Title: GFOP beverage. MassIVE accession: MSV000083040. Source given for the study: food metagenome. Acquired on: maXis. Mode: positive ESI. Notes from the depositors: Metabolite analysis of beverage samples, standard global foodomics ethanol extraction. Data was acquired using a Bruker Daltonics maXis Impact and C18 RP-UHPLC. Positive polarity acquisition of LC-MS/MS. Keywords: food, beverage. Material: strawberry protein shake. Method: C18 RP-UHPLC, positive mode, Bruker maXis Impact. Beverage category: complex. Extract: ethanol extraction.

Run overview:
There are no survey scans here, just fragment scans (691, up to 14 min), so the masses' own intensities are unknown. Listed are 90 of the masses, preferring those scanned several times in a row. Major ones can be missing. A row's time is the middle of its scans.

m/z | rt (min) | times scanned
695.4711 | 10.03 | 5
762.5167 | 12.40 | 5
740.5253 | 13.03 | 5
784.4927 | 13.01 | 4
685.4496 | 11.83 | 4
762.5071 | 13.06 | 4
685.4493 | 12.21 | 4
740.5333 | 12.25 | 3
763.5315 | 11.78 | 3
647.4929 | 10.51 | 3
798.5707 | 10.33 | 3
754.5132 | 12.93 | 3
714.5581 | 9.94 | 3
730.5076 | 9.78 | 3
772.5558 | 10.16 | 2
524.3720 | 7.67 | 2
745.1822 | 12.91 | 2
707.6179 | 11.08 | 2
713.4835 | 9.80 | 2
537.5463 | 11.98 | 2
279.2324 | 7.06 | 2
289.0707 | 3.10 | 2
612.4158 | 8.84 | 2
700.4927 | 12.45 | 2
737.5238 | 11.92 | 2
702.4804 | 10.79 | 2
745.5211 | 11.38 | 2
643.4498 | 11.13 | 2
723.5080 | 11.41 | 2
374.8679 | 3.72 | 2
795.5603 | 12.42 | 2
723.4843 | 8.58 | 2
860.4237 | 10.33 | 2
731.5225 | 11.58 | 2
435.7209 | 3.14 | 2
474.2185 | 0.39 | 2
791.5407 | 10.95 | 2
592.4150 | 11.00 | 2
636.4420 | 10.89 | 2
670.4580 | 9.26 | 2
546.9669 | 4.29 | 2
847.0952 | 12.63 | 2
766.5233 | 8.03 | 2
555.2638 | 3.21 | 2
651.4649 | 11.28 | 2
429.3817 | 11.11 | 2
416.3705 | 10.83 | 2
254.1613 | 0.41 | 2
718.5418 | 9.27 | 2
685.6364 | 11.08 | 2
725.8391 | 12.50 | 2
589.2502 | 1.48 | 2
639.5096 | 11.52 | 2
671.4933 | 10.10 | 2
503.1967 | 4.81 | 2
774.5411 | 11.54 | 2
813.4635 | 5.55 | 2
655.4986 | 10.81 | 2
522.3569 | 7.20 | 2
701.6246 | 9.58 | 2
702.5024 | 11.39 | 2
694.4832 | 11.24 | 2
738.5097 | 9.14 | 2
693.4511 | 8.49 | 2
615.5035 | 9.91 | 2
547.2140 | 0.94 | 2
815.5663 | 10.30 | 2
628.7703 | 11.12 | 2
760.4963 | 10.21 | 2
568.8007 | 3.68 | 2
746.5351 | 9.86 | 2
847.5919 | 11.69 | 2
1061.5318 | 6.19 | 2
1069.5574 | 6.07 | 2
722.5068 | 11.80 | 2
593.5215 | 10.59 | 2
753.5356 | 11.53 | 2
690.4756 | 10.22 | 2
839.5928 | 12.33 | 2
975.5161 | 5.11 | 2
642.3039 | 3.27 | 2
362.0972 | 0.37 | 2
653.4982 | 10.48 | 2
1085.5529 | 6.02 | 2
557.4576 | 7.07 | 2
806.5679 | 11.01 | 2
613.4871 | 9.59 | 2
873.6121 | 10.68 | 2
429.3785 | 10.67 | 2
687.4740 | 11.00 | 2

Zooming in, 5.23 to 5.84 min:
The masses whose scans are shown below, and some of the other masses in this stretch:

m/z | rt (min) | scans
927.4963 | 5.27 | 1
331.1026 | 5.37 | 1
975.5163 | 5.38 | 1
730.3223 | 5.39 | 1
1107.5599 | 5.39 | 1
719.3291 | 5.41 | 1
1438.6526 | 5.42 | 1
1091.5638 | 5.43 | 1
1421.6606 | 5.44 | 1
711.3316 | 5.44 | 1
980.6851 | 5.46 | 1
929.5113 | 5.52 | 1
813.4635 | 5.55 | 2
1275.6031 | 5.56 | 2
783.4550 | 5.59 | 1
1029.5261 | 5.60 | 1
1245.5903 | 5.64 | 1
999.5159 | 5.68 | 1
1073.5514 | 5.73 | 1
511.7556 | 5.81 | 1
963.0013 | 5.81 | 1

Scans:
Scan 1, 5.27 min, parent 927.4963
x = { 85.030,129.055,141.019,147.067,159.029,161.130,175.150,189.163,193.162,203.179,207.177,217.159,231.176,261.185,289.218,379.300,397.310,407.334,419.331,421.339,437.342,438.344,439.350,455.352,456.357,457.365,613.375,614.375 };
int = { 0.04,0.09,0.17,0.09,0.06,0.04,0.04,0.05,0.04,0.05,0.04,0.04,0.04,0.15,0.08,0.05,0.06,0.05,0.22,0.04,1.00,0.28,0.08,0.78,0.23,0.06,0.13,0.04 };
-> Likely formula C47H74O18 ([M+H]+, ion C47H75O18+). Class: Prenol lipids.
Peak formulas, by exact mass:
  613.375: C36H53O8+
  455.352: C30H47O3+
  437.342: C30H45O2+
  419.331: C30H43O+
  407.334: C29H43O+
  397.310: C27H41O2+
  379.300: C27H39O+
  289.218: C19H29O2+
  261.185: C17H25O2+
  217.159: C15H21O+
  203.179: C15H23+
  159.029: C6H7O5+
  141.019: C6H5O4+
  129.055: C6H9O3+

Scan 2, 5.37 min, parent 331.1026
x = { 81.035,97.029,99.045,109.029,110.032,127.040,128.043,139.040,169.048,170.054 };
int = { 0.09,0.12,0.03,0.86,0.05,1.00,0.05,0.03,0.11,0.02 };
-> Ion formula C14H19O9+; adduct and structure open.
Peak formulas, by exact mass:
  127.040: C6H7O3+
  109.029: C6H5O2+
  97.029: C5H5O2+
Candidates for C14H20O10 [M+H-H2O]+, with the chance of each:
  CC(=O)OCC1OC(O)C(OC(C)=O)C(OC(C)=O)C1OC(C)=O: 18%
  other: 82%

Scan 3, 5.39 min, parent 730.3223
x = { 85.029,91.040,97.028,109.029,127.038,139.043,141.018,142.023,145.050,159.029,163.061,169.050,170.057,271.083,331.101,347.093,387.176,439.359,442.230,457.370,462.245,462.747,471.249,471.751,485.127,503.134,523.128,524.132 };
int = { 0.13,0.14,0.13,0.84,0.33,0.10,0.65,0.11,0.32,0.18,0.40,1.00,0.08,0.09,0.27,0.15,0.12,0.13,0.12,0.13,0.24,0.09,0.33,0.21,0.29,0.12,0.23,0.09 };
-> Small ions: 109.029 C6H5O2+, 85.029 C4H5O2+.

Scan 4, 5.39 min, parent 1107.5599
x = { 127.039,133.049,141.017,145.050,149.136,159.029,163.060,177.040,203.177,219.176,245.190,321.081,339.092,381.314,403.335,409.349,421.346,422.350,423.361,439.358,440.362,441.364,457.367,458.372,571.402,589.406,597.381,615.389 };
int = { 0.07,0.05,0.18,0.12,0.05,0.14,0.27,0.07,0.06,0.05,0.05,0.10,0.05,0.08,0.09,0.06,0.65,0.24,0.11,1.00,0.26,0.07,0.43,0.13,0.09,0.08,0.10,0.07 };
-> C53H86O24, [M+H]+: C12=CCC3C4(C)CCC(OC5OC(C(=O)O)C(O)C(O)C5OC5OC(CO)C(O)C(O)C5O)C(C)(CO)C4CCC3(C)C1(C)CCC1(C)C2CC(C)(C)C(O)C1OC1OCC(O)C(OC2OC(CO)C(O)C(O)C2O)C1O or an isomer (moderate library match).
Peak formulas, by exact mass:
  615.389: C36H55O8+
  457.367: C30H49O3+
  439.358: C30H47O2+
  423.361: C30H47O+
  421.346: C30H45O+
  403.335: C30H43+
  381.314: C27H41O+
  339.092: C12H19O11+
  321.081: C12H17O10+
  219.176: C15H23O+
  163.060: C6H11O5+
  159.029: C6H7O5+
  145.050: C6H9O4+
  127.039: C6H7O3+

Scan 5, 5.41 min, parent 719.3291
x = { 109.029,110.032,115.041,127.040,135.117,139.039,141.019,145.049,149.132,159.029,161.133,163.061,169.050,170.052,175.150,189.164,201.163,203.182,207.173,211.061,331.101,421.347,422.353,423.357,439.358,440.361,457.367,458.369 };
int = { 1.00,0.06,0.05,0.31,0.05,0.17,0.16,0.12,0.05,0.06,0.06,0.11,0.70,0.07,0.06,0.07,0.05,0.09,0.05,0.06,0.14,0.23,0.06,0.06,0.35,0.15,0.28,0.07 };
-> Small ions: 161.133 C12H17+, 149.132 C11H17+, 141.019 C6H5O4+, 139.039 C7H7O3+, 135.117 C10H15+, 127.040 C6H7O3+, 109.029 C6H5O2+.

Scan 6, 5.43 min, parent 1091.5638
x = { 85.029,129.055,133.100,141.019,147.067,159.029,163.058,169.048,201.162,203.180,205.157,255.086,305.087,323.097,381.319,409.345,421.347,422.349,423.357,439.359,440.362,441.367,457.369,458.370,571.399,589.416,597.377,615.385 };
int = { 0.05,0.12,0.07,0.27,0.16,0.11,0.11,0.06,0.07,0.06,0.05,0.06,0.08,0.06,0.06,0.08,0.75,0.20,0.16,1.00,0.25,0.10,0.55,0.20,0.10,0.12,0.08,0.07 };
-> Small ions: 129.055 C6H9O3+, 85.029 C4H5O2+.

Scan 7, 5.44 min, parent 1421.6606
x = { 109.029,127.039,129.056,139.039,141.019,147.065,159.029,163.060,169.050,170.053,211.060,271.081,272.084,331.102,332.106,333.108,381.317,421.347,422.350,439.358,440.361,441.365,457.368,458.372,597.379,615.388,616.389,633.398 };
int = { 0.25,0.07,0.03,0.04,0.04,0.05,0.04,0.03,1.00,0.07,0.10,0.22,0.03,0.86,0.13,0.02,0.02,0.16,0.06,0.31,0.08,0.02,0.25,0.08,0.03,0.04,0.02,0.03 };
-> Small ions: 127.039 C6H7O3+, 109.029 C6H5O2+.

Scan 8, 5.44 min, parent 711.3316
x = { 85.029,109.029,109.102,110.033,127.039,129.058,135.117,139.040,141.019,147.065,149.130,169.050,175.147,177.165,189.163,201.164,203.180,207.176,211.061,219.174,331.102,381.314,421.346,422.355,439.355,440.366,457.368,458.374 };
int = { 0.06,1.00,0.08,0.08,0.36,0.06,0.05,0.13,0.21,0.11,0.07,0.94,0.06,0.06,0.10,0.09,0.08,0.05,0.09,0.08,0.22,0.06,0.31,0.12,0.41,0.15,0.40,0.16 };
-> Small ions: 135.117 C10H15+, 109.029 C6H5O2+, 85.029 C4H5O2+.

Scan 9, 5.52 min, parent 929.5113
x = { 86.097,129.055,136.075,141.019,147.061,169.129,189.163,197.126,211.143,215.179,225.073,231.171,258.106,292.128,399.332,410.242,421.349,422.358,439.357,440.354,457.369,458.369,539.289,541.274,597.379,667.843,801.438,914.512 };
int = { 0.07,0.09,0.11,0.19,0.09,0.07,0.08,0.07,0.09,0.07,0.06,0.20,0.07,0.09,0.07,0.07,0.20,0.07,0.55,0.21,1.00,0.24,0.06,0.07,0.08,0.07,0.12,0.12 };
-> Small ions: 129.055 C6H9O3+, 86.097 C5H12N+.

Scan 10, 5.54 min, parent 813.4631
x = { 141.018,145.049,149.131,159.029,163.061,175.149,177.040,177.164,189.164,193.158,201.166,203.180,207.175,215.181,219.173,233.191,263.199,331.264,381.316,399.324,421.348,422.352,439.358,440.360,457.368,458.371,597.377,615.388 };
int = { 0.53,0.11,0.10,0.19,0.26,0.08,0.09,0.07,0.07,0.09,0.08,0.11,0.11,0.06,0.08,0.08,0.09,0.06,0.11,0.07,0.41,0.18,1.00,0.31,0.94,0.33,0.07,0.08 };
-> Tentatively Kudzusaponin SA1, CC1(C)CC2C3=CCC4C5(C)CCC(OC6OC(C(=O)O)C(O)C(O)C6OC6OC(CO)C(O)C(O)C6O)C(C)(CO)C5CCC4(C)C3(C)CCC2(C)C(O)C1O or a related isomer (C42H68O15, [M+H]+).
Peak formulas, by exact mass:
  615.388: C36H55O8+
  457.368: C30H49O3+
  439.358: C30H47O2+
  421.348: C30H45O+
  381.316: C27H41O+
  331.264: C22H35O2+
  233.191: C16H25O+
  215.181: C16H23+
  207.175: C14H23O+
  203.180: C15H23+
  193.158: C13H21O+
  189.164: C14H21+
  177.164: C13H21+
  177.040: C6H9O6+
  175.149: C13H19+
  163.061: C6H11O5+
  159.029: C6H7O5+
  145.049: C6H9O4+
  141.018: C6H5O4+
Candidates for C42H68O15 [M+H]+, with the chance of each:
  Kudzusaponin SA1, CC1(C)CC2C3=CCC4C5(C)CCC(OC6OC(C(=O)O)C(O)C(O)C6OC6OC(CO)C(O)C(O)C6O)C(C)(CO)C5CCC4(C)C3(C)CCC2(C)C(O)C1O: 35%
  CC1(CO)CCC2(CO)C(O)CC3(C)C(=CCC4C5(C)CCC(OC6OC(C(=O)O)C(O)C(OC7OC(CO)C(O)C(O)C7O)C6O)C(C)(C)C5CCC43C)C2C1: 4%
  CC1(CO)CC(O)C2(C)CCC3(C)C(=CCC4C5(C)CCC(OC6OC(C(=O)O)C(O)C(O)C6OC6OC(CO)C(O)C(O)C6O)C(C)(CO)C5CCC43C)C2C1: 4%
  other: 57%

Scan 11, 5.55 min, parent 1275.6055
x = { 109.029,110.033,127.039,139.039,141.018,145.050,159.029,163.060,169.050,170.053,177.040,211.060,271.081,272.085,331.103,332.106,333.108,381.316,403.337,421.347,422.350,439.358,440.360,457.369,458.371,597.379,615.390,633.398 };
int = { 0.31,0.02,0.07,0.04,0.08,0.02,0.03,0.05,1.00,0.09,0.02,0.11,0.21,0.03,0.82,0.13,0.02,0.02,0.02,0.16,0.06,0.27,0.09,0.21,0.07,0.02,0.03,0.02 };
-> Likely Soyasaponin Af, CC(=O)OCC1OC(OC2C(O)COC(OC3C(O)C(C)(C)CC4C5=CCC6C7(C)CCC(OC8OC(C(=O)O)C(O)C(O)C8OC8OC(CO)C(O)C(O)C8O)C(C)(CO)C7CCC6(C)C5(C)CCC43C)C2O)C(OC(C)=O)C(OC(C)=O)C1OC(C)=O or a close isomer (C61H94O28, [M+H]+).
Peak formulas, by exact mass:
  457.369: C30H49O3+
  439.358: C30H47O2+
  421.347: C30H45O+
  331.103: C14H19O9+
  271.081: C12H15O7+
  211.060: C10H11O5+
  169.050: C8H9O4+
  163.060: C6H11O5+
  141.018: C6H5O4+
  139.039: C7H7O3+
  127.039: C6H7O3+
  109.029: C6H5O2+

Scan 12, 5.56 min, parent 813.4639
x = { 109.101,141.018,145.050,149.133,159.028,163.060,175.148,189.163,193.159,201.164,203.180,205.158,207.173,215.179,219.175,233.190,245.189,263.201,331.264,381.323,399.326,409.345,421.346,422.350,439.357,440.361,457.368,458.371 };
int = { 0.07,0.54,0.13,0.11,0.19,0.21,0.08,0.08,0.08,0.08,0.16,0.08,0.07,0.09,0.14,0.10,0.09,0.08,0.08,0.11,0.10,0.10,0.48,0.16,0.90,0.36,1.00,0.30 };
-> Tentatively Kudzusaponin SA1, CC1(C)CC2C3=CCC4C5(C)CCC(OC6OC(C(=O)O)C(O)C(O)C6OC6OC(CO)C(O)C(O)C6O)C(C)(CO)C5CCC4(C)C3(C)CCC2(C)C(O)C1O or a related isomer (C42H68O15, [M+H]+).
Peak formulas, by exact mass:
  457.368: C30H49O3+
  439.357: C30H47O2+
  421.346: C30H45O+
  399.326: C27H43O2+
  331.264: C22H35O2+
  263.201: C17H27O2+
  245.189: C17H25O+
  233.190: C16H25O+
  219.175: C15H23O+
  215.179: C16H23+
  205.158: C14H21O+
  203.180: C15H23+
  201.164: C15H21+
  193.159: C13H21O+
  189.163: C14H21+
  175.148: C13H19+
  163.060: C6H11O5+
  149.133: C11H17+
  145.050: C6H9O4+
  141.018: C6H5O4+
  109.101: C8H13+
Candidates for C42H68O15 [M+H]+, with the chance of each:
  Kudzusaponin SA1, CC1(C)CC2C3=CCC4C5(C)CCC(OC6OC(C(=O)O)C(O)C(O)C6OC6OC(CO)C(O)C(O)C6O)C(C)(CO)C5CCC4(C)C3(C)CCC2(C)C(O)C1O: 35%
  CC1(CO)CCC2(CO)C(O)CC3(C)C(=CCC4C5(C)CCC(OC6OC(C(=O)O)C(O)C(OC7OC(CO)C(O)C(O)C7O)C6O)C(C)(C)C5CCC43C)C2C1: 4%
  CC1(CO)CC(O)C2(C)CCC3(C)C(=CCC4C5(C)CCC(OC6OC(C(=O)O)C(O)C(O)C6OC6OC(CO)C(O)C(O)C6O)C(C)(CO)C5CCC43C)C2C1: 4%
  other: 57%

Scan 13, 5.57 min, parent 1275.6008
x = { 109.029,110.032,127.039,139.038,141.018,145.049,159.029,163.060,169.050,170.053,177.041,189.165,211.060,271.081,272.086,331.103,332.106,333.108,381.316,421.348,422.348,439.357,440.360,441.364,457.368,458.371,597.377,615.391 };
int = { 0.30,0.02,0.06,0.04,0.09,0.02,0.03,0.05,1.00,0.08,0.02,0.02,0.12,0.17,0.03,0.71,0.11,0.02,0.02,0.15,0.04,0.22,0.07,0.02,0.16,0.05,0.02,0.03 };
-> Likely Soyasaponin Af, CC(=O)OCC1OC(OC2C(O)COC(OC3C(O)C(C)(C)CC4C5=CCC6C7(C)CCC(OC8OC(C(=O)O)C(O)C(O)C8OC8OC(CO)C(O)C(O)C8O)C(C)(CO)C7CCC6(C)C5(C)CCC43C)C2O)C(OC(C)=O)C(OC(C)=O)C1OC(C)=O or a close isomer (C61H94O28, [M+H]+). Class: Organooxygen compounds.
Peak formulas, by exact mass:
  457.368: C30H49O3+
  439.357: C30H47O2+
  421.348: C30H45O+
  331.103: C14H19O9+
  271.081: C12H15O7+
  211.060: C10H11O5+
  169.050: C8H9O4+
  163.060: C6H11O5+
  141.018: C6H5O4+
  127.039: C6H7O3+
  109.029: C6H5O2+

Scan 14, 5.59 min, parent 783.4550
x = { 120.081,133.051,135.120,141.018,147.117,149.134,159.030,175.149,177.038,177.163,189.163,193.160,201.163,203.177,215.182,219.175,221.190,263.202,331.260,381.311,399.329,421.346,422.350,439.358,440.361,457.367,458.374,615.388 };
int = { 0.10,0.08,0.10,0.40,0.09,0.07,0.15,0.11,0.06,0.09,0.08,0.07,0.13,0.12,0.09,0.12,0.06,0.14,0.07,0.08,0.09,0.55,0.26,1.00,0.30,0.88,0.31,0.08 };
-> Likely formula C41H66O14 ([M+H]+, ion C41H67O14+).
Peak formulas, by exact mass:
  615.388: C36H55O8+
  458.374: C30H50O3+•
  457.367: C30H49O3+
  439.358: C30H47O2+
  421.346: C30H45O+
  399.329: C27H43O2+
  263.202: C17H27O2+
  221.190: C15H25O+
  219.175: C15H23O+
  193.160: C13H21O+
  189.163: C14H21+
  177.163: C13H21+
  175.149: C13H19+
  149.134: C11H17+
  147.117: C11H15+
  141.018: C6H5O4+

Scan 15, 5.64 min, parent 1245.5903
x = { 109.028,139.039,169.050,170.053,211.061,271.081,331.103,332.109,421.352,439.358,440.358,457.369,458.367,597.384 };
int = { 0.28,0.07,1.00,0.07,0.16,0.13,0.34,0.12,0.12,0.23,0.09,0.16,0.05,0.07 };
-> Tentatively Soyasaponin Ah, CC(=O)OCC1OC(OC2C(O)COC(OC3C(O)C(C)(C)CC4C5=CCC6C7(C)CCC(OC8OC(C(=O)O)C(O)C(O)C8OC8OCC(O)C(O)C8O)C(C)(CO)C7CCC6(C)C5(C)CCC43C)C2O)C(OC(C)=O)C(OC(C)=O)C1OC(C)=O or a related isomer (C60H92O27, [M+H]+). Class: Prenol lipids.
Peak formulas, by exact mass:
  457.369: C30H49O3+
  439.358: C30H47O2+
  421.352: C23H49O6+
  331.103: C14H19O9+
  271.081: C12H15O7+
  211.061: C10H11O5+
  169.050: C8H9O4+
  139.039: C7H7O3+
  109.028: C6H5O2+

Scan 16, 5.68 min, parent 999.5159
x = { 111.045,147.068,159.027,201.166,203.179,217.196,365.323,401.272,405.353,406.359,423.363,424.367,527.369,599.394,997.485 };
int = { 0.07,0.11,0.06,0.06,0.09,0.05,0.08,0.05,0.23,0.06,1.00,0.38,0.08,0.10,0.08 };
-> Likely formula C50H78O20 ([M+H]+, ion C50H79O20+). Class: Prenol lipids.
Peak formulas, by exact mass:
  599.394: C36H55O7+
  423.363: C30H47O+
  405.353: C30H45+
  365.323: C27H41+
  217.196: C16H25+
  203.179: C15H23+
  111.045: C6H7O2+

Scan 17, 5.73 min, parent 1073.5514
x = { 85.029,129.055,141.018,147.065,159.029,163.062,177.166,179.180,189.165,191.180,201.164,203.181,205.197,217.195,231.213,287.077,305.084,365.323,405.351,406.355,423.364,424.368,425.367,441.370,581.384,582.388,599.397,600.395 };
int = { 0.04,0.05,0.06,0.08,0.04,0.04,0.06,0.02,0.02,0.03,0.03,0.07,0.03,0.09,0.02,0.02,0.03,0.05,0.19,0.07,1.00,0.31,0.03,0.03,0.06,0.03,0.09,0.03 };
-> Likely formula C53H84O22 ([M+H]+, ion C53H85O22+).
Peak formulas, by exact mass:
  599.397: C36H55O7+
  423.364: C30H47O+
  405.351: C30H45+
  365.323: C27H41+
  217.195: C16H25+
  203.181: C15H23+
  159.029: C6H7O5+
  147.065: C6H11O4+
  141.018: C6H5O4+
  129.055: C6H9O3+

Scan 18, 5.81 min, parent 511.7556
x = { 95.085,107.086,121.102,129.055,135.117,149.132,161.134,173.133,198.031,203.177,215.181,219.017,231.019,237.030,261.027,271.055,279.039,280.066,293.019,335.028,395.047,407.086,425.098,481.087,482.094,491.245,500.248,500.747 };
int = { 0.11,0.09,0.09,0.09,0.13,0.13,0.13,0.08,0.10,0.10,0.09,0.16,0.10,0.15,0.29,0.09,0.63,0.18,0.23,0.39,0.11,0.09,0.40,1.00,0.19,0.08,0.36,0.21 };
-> Small ions: 173.133 C13H17+, 149.132 C11H17+, 135.117 C10H15+, 107.086 C8H11+.

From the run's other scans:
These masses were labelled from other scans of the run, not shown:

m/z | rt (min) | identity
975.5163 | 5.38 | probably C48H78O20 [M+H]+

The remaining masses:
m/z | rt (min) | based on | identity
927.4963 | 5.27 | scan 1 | probably C47H74O18 [M+H]+
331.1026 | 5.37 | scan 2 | C14H19O9+
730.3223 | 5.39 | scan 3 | unknown
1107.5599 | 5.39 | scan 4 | tentatively CC1(C)CC2C3=CCC4C5(C)CCC(OC6OC(C(=O)O)C(O)C(O)C6OC6OC(CO)C(O)C(O)C6O)C(C)(CO)C5CCC4(C)C3(C)CCC2(C)C(OC2OCC(O)C(OC3OC(CO)C(O)C(O)C3O)C2O)C1O or an isomer, C53H86O24 [M+H]+
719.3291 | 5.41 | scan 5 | unknown
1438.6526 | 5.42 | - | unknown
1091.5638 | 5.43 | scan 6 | unknown
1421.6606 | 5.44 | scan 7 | unknown
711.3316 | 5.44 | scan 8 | unknown
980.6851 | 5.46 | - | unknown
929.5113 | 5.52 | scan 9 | unknown
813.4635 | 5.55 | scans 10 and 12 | tentatively Kudzusaponin SA1 or an isomer, C42H68O15 [M+H]+
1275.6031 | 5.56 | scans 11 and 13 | likely Soyasaponin Af or an isomer, C61H94O28 [M+H]+
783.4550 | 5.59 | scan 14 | probably C41H66O14 [M+H]+
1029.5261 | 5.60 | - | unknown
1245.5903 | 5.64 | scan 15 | tentatively Soyasaponin Ah or an isomer, C60H92O27 [M+H]+
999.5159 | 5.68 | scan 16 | probably C50H78O20 [M+H]+
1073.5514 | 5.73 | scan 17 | probably C53H84O22 [M+H]+
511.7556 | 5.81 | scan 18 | unknown
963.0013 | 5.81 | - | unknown